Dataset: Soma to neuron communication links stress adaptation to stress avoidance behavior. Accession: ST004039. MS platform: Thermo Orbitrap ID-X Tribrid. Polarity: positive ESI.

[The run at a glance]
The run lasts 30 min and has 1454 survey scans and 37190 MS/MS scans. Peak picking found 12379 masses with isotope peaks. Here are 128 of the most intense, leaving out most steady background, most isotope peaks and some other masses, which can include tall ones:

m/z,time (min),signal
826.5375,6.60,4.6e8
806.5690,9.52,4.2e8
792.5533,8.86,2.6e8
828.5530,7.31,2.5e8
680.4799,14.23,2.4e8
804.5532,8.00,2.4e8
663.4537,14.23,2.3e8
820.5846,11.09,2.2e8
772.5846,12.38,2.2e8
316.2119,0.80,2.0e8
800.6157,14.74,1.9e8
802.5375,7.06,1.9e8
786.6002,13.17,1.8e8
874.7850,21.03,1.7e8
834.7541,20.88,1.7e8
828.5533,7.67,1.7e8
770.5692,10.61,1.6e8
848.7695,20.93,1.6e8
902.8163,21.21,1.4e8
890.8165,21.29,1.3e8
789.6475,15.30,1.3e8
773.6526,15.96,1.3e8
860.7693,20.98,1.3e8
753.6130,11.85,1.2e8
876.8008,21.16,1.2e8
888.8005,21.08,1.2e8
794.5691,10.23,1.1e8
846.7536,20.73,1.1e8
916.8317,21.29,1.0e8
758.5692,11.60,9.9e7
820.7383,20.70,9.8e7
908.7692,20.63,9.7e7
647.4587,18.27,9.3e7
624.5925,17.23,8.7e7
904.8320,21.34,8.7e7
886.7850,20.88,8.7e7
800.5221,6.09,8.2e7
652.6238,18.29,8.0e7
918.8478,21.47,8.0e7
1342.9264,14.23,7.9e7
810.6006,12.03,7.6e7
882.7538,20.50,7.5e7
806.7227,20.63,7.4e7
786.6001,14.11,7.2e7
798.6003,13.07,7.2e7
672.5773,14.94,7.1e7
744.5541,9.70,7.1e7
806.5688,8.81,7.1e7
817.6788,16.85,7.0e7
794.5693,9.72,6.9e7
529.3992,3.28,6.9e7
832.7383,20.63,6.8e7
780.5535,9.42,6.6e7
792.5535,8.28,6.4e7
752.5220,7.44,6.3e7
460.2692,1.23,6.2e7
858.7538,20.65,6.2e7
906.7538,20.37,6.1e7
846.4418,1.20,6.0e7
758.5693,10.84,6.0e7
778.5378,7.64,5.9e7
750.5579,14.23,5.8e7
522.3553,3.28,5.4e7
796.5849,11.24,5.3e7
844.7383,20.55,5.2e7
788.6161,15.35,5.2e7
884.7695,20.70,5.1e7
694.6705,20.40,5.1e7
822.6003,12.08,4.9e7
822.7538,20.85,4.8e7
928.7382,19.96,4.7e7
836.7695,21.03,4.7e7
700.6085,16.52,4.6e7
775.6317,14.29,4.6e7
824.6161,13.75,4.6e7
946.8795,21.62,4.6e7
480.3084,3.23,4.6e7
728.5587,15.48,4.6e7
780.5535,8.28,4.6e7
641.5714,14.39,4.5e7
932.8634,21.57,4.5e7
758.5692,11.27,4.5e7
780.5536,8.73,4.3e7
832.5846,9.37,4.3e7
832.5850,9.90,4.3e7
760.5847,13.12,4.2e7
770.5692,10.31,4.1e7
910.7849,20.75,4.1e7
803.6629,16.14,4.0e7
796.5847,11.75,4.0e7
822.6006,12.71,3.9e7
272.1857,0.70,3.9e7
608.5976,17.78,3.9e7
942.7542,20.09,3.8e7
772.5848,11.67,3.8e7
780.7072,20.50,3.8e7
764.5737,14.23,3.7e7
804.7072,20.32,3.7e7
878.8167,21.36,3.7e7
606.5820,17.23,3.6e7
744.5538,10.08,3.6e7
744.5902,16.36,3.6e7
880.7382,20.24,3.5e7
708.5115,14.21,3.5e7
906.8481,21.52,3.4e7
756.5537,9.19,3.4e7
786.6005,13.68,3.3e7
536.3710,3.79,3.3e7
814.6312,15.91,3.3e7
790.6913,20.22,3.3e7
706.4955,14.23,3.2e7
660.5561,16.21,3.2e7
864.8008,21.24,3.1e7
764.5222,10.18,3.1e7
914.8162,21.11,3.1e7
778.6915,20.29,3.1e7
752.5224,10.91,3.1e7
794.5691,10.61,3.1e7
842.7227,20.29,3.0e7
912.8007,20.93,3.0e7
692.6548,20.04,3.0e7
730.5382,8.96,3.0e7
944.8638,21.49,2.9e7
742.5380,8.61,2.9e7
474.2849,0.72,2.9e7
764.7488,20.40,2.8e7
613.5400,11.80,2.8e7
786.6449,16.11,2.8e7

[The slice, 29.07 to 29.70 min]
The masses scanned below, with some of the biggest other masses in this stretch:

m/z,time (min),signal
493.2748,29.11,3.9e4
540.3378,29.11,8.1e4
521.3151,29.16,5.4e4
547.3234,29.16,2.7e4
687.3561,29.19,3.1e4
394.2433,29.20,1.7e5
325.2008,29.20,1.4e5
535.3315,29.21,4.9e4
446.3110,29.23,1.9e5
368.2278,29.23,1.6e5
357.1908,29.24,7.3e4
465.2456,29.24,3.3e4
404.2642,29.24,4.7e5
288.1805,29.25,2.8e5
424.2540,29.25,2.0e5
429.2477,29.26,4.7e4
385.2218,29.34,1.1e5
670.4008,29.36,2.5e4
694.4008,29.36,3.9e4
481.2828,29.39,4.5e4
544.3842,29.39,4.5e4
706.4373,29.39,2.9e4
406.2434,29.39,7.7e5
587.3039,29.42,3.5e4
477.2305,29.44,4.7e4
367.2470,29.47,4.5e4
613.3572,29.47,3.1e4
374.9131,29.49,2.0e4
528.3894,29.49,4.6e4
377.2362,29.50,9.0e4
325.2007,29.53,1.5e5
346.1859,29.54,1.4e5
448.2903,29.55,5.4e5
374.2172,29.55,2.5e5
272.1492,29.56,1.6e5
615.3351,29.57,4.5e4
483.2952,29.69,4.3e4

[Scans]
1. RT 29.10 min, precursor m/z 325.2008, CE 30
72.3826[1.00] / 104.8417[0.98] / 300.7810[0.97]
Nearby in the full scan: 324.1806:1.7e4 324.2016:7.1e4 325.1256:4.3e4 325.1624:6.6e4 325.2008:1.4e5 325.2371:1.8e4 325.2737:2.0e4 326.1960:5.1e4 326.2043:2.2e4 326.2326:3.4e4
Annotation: Ion formula C18H29O5+; adduct and structure open. This scan alone may not settle the call. Some main peaks are unassigned, so the spectrum may be mixed. The spectrum may be mixed.

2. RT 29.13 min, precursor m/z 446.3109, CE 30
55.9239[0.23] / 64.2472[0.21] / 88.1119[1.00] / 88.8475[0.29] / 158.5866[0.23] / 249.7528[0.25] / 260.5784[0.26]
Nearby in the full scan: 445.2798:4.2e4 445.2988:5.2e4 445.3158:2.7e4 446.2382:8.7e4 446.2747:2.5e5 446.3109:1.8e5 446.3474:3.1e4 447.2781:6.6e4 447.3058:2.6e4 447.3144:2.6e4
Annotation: Tentative composition C23H44NO7+. This scan alone may not settle the call. Some main peaks are unassigned, so the spectrum may be mixed. The spectrum may be mixed.

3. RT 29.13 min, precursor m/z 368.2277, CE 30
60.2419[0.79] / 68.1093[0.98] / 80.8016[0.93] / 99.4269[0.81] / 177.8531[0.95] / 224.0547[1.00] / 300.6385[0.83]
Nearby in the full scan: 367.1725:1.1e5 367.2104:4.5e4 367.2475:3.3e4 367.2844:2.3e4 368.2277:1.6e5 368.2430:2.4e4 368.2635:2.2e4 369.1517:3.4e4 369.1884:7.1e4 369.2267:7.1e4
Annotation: Tentative composition C16H34NO8+. This ion alone may not settle the call. Some main peaks are unassigned, so the spectrum may be mixed.

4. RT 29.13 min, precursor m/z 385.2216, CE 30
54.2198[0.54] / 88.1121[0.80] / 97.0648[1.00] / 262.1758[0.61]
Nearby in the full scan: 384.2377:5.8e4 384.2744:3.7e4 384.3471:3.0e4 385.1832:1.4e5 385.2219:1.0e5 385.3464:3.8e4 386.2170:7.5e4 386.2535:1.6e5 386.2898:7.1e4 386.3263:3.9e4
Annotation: Tentative composition C20H33O7+. This ion alone may not settle the call. The spectrum may be mixed.

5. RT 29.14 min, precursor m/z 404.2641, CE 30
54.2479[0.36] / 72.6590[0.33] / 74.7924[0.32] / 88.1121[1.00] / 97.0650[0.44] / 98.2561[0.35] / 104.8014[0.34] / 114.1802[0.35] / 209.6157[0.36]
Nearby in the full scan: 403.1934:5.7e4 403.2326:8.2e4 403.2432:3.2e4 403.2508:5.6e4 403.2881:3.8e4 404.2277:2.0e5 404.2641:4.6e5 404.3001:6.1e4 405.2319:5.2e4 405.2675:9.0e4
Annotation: Tentative composition C20H38NO7+. This scan alone may not settle the call. Some main peaks are unassigned, so the spectrum may be mixed.

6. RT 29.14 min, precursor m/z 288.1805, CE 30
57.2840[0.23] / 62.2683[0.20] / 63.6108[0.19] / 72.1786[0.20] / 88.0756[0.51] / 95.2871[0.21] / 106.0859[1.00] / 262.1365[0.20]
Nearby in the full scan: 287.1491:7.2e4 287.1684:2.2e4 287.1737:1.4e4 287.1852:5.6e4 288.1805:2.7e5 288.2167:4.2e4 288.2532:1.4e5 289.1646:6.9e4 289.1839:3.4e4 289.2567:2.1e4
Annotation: Ion formula C14H26NO5+; adduct and structure open.
Annotated peaks: 88.0756 = C4H10NO+ | 106.0859 = C4H12NO2+

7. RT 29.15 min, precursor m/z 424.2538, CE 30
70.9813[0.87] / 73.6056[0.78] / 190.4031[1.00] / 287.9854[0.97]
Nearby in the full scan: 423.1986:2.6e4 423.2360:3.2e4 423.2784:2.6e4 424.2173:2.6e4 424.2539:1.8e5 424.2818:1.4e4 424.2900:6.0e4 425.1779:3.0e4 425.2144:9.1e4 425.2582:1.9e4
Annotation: Tentative composition C19H38NO9+. This ion alone may not settle the call. Some main peaks are unassigned, so the spectrum may be mixed.

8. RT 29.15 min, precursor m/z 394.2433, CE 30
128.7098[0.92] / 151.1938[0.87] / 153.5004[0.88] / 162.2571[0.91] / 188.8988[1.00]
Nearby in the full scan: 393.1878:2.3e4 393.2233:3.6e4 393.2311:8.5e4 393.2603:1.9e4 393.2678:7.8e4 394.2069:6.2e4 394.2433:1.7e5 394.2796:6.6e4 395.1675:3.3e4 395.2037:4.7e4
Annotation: Tentative composition C18H36NO8+. This ion alone may not settle the call. Some main peaks are unassigned, so the spectrum may be mixed.

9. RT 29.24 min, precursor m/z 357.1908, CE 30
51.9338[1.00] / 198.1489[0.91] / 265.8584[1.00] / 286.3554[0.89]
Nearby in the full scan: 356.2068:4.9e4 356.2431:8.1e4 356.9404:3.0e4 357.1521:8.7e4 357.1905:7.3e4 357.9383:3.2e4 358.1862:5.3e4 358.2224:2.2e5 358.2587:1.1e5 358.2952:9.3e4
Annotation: Tentative composition C18H29O7+. This ion alone may not settle the call. Some main peaks are unassigned, so the spectrum may be mixed. The spectrum may be mixed.

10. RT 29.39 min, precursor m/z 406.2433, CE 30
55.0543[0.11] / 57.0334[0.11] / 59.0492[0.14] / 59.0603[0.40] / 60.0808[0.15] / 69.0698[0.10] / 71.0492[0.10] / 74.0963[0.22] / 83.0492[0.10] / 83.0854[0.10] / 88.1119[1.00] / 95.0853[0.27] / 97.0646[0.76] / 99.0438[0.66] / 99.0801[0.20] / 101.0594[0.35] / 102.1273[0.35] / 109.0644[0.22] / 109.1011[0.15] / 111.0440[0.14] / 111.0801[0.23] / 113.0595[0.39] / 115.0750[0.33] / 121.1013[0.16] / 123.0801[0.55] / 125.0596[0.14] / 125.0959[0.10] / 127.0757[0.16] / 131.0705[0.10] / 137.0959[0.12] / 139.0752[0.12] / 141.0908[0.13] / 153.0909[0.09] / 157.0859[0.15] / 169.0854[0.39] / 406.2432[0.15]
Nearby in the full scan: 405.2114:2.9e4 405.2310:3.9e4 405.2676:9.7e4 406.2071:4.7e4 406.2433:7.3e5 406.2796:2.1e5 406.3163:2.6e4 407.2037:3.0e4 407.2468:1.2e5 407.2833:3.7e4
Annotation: Ion formula C19H36NO8+; adduct and structure open.
Annotated peaks: 55.0543 = C4H7+ | 57.0334 = C3H5O+ | 59.0492 = C3H7O+ | 69.0698 = C5H9+ | 71.0492 = C4H7O+ | 83.0492 = C5H7O+ | 83.0854 = C6H11+ | 95.0853 = C7H11+ | 97.0646 = C6H9O+ | 99.0438 = C5H7O2+ | 99.0801 = C6H11O+ | 101.0594 = C5H9O2+ | 109.0644 = C7H9O+ | 109.1011 = C8H13+ | 111.0440 = C6H7O2+ | 111.0801 = C7H11O+ | 113.0595 = C6H9O2+ | 115.0750 = C6H11O2+ | 121.1013 = C9H13+ | 123.0801 = C8H11O+ | 125.0596 = C7H9O2+ | 125.0959 = C8H13O+ | 127.0757 = C7H11O2+ | 131.0705 = C6H11O3+ | 137.0959 = C9H13O+ | 139.0752 = C8H11O2+ | 141.0908 = C8H13O2+ | 153.0909 = C9H13O2+ | 157.0859 = C8H13O3+ | 169.0854 = C9H13O3+ | 406.2432 = C19H36NO8+ (precursor)

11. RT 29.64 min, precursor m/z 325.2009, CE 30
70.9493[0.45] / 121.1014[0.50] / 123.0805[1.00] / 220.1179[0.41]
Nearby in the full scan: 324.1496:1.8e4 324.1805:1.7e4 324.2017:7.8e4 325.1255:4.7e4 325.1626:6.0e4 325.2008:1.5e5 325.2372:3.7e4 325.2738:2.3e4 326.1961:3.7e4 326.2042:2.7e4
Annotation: Tentative composition C18H29O5+. The spectrum may be mixed.
Annotated peaks: 121.1014 = C9H13+ | 123.0805 = C8H11O+
Ranked candidates for C18H28O5 [M+H]+: CC(=O)CC1OC2OC3(C)CCC4C(C)CCC(C1C)C24OO3 9% | C=C(C)OC1OC2OC3(C)CCC4C(C)CCC(C1C)C24OO3 3% | CC(C)CC1C(=O)OC2OC3(C)CCC4C(C)CCC1C24OO3 3% | other 85%

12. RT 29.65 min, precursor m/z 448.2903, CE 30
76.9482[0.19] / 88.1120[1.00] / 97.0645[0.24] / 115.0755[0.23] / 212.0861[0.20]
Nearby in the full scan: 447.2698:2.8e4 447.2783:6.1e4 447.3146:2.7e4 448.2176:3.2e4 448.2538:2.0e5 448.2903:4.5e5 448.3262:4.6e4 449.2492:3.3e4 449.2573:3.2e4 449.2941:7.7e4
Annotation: Tentative composition C22H42NO8+. This scan alone may not settle the call.
Annotated peaks: 88.1120 = C5H14N+ | 97.0645 = C6H9O+ | 115.0755 = C6H11O2+

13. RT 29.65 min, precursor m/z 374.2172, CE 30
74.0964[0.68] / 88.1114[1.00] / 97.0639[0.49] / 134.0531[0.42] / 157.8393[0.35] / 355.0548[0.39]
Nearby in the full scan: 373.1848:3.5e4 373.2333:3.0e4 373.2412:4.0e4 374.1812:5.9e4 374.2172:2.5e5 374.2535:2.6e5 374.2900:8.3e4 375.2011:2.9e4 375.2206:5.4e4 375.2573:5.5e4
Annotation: Tentative composition C18H32NO7+. This scan alone may not settle the call. The spectrum may be mixed.
Annotated peaks: 74.0964 = C4H12N+ | 88.1114 = C5H14N+ | 97.0639 = C6H9O+

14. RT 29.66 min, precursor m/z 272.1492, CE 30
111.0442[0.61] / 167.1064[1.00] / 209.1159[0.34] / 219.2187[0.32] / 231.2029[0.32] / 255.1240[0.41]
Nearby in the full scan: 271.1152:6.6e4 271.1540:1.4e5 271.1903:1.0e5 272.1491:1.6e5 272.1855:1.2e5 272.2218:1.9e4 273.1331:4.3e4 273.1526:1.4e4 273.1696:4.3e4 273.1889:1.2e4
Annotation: Tentative composition C13H22NO5+.
Annotated peaks: 111.0442 = C6H7O2+ | 167.1064 = C10H15O2+ | 209.1159 = C12H17O3+ loss of CH5NO2

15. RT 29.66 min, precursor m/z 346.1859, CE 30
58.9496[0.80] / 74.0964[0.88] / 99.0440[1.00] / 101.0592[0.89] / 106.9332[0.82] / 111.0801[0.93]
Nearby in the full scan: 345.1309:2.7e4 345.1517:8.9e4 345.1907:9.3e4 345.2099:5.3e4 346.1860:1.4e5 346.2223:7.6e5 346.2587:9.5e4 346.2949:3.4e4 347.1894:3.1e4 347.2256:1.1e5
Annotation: Ion formula C16H28NO7+; adduct and structure open. This scan alone may not settle the call. The spectrum may be mixed.
Annotated peaks: 74.0964 = C4H12N+ | 99.0440 = C5H7O2+ | 101.0592 = C5H9O2+ | 111.0801 = C7H11O+

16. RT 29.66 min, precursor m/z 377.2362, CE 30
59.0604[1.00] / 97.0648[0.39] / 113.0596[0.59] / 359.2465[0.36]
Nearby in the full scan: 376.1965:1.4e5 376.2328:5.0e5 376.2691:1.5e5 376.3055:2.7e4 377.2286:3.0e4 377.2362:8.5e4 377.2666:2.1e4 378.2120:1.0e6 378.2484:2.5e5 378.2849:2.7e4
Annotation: Tentative composition C18H34NO7+. What was isolated is the M+1 isotope of that ion. The spectrum may be mixed.

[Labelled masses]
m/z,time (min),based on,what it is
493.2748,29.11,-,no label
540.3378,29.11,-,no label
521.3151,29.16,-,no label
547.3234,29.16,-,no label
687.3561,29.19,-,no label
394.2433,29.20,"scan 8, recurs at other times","tentatively C18H36NO8+ (the spectrum may be mixed) (perhaps background, or a peak's tail)"
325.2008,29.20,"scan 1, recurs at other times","probably C18H29O5+ (the spectrum may be mixed) (perhaps background, or a peak's tail)"
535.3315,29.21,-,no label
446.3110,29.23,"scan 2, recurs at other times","tentatively C23H44NO7+ (the spectrum may be mixed) (perhaps background, or a peak's tail)"
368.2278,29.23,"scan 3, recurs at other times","tentatively C16H34NO8+ (the spectrum may be mixed) (perhaps background, or a peak's tail)"
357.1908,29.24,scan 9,tentatively C18H29O7+ (the spectrum may be mixed)
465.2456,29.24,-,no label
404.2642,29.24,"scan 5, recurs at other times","tentatively C20H38NO7+ (the spectrum may be mixed) (perhaps background, or a peak's tail)"
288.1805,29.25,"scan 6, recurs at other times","C14H26NO5+ (perhaps background, or a peak's tail)"
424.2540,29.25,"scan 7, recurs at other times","tentatively C19H38NO9+ (the spectrum may be mixed) (perhaps background, or a peak's tail)"
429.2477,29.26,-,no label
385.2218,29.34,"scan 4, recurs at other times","tentatively C20H33O7+ (the spectrum may be mixed) (perhaps background, or a peak's tail)"
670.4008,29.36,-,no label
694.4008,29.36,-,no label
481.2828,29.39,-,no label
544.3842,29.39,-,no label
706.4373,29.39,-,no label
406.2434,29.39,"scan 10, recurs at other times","C19H36NO8+ (perhaps background, or a peak's tail)"
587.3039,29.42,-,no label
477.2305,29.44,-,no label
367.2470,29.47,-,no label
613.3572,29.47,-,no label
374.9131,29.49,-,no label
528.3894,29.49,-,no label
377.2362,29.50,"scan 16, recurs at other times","perhaps an isotope peak of C18H34NO7+ (perhaps background, or a peak's tail)"
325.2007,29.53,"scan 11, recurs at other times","tentatively C18H29O5+ (the spectrum may be mixed) (perhaps background, or a peak's tail)"
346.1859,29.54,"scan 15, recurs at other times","probably C16H28NO7+ (the spectrum may be mixed) (perhaps background, or a peak's tail)"
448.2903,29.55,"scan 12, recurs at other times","tentatively C22H42NO8+ (perhaps background, or a peak's tail)"
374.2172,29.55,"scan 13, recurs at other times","tentatively C18H32NO7+ (the spectrum may be mixed) (perhaps background, or a peak's tail)"
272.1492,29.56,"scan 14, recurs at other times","tentatively C13H22NO5+ (perhaps background, or a peak's tail)"
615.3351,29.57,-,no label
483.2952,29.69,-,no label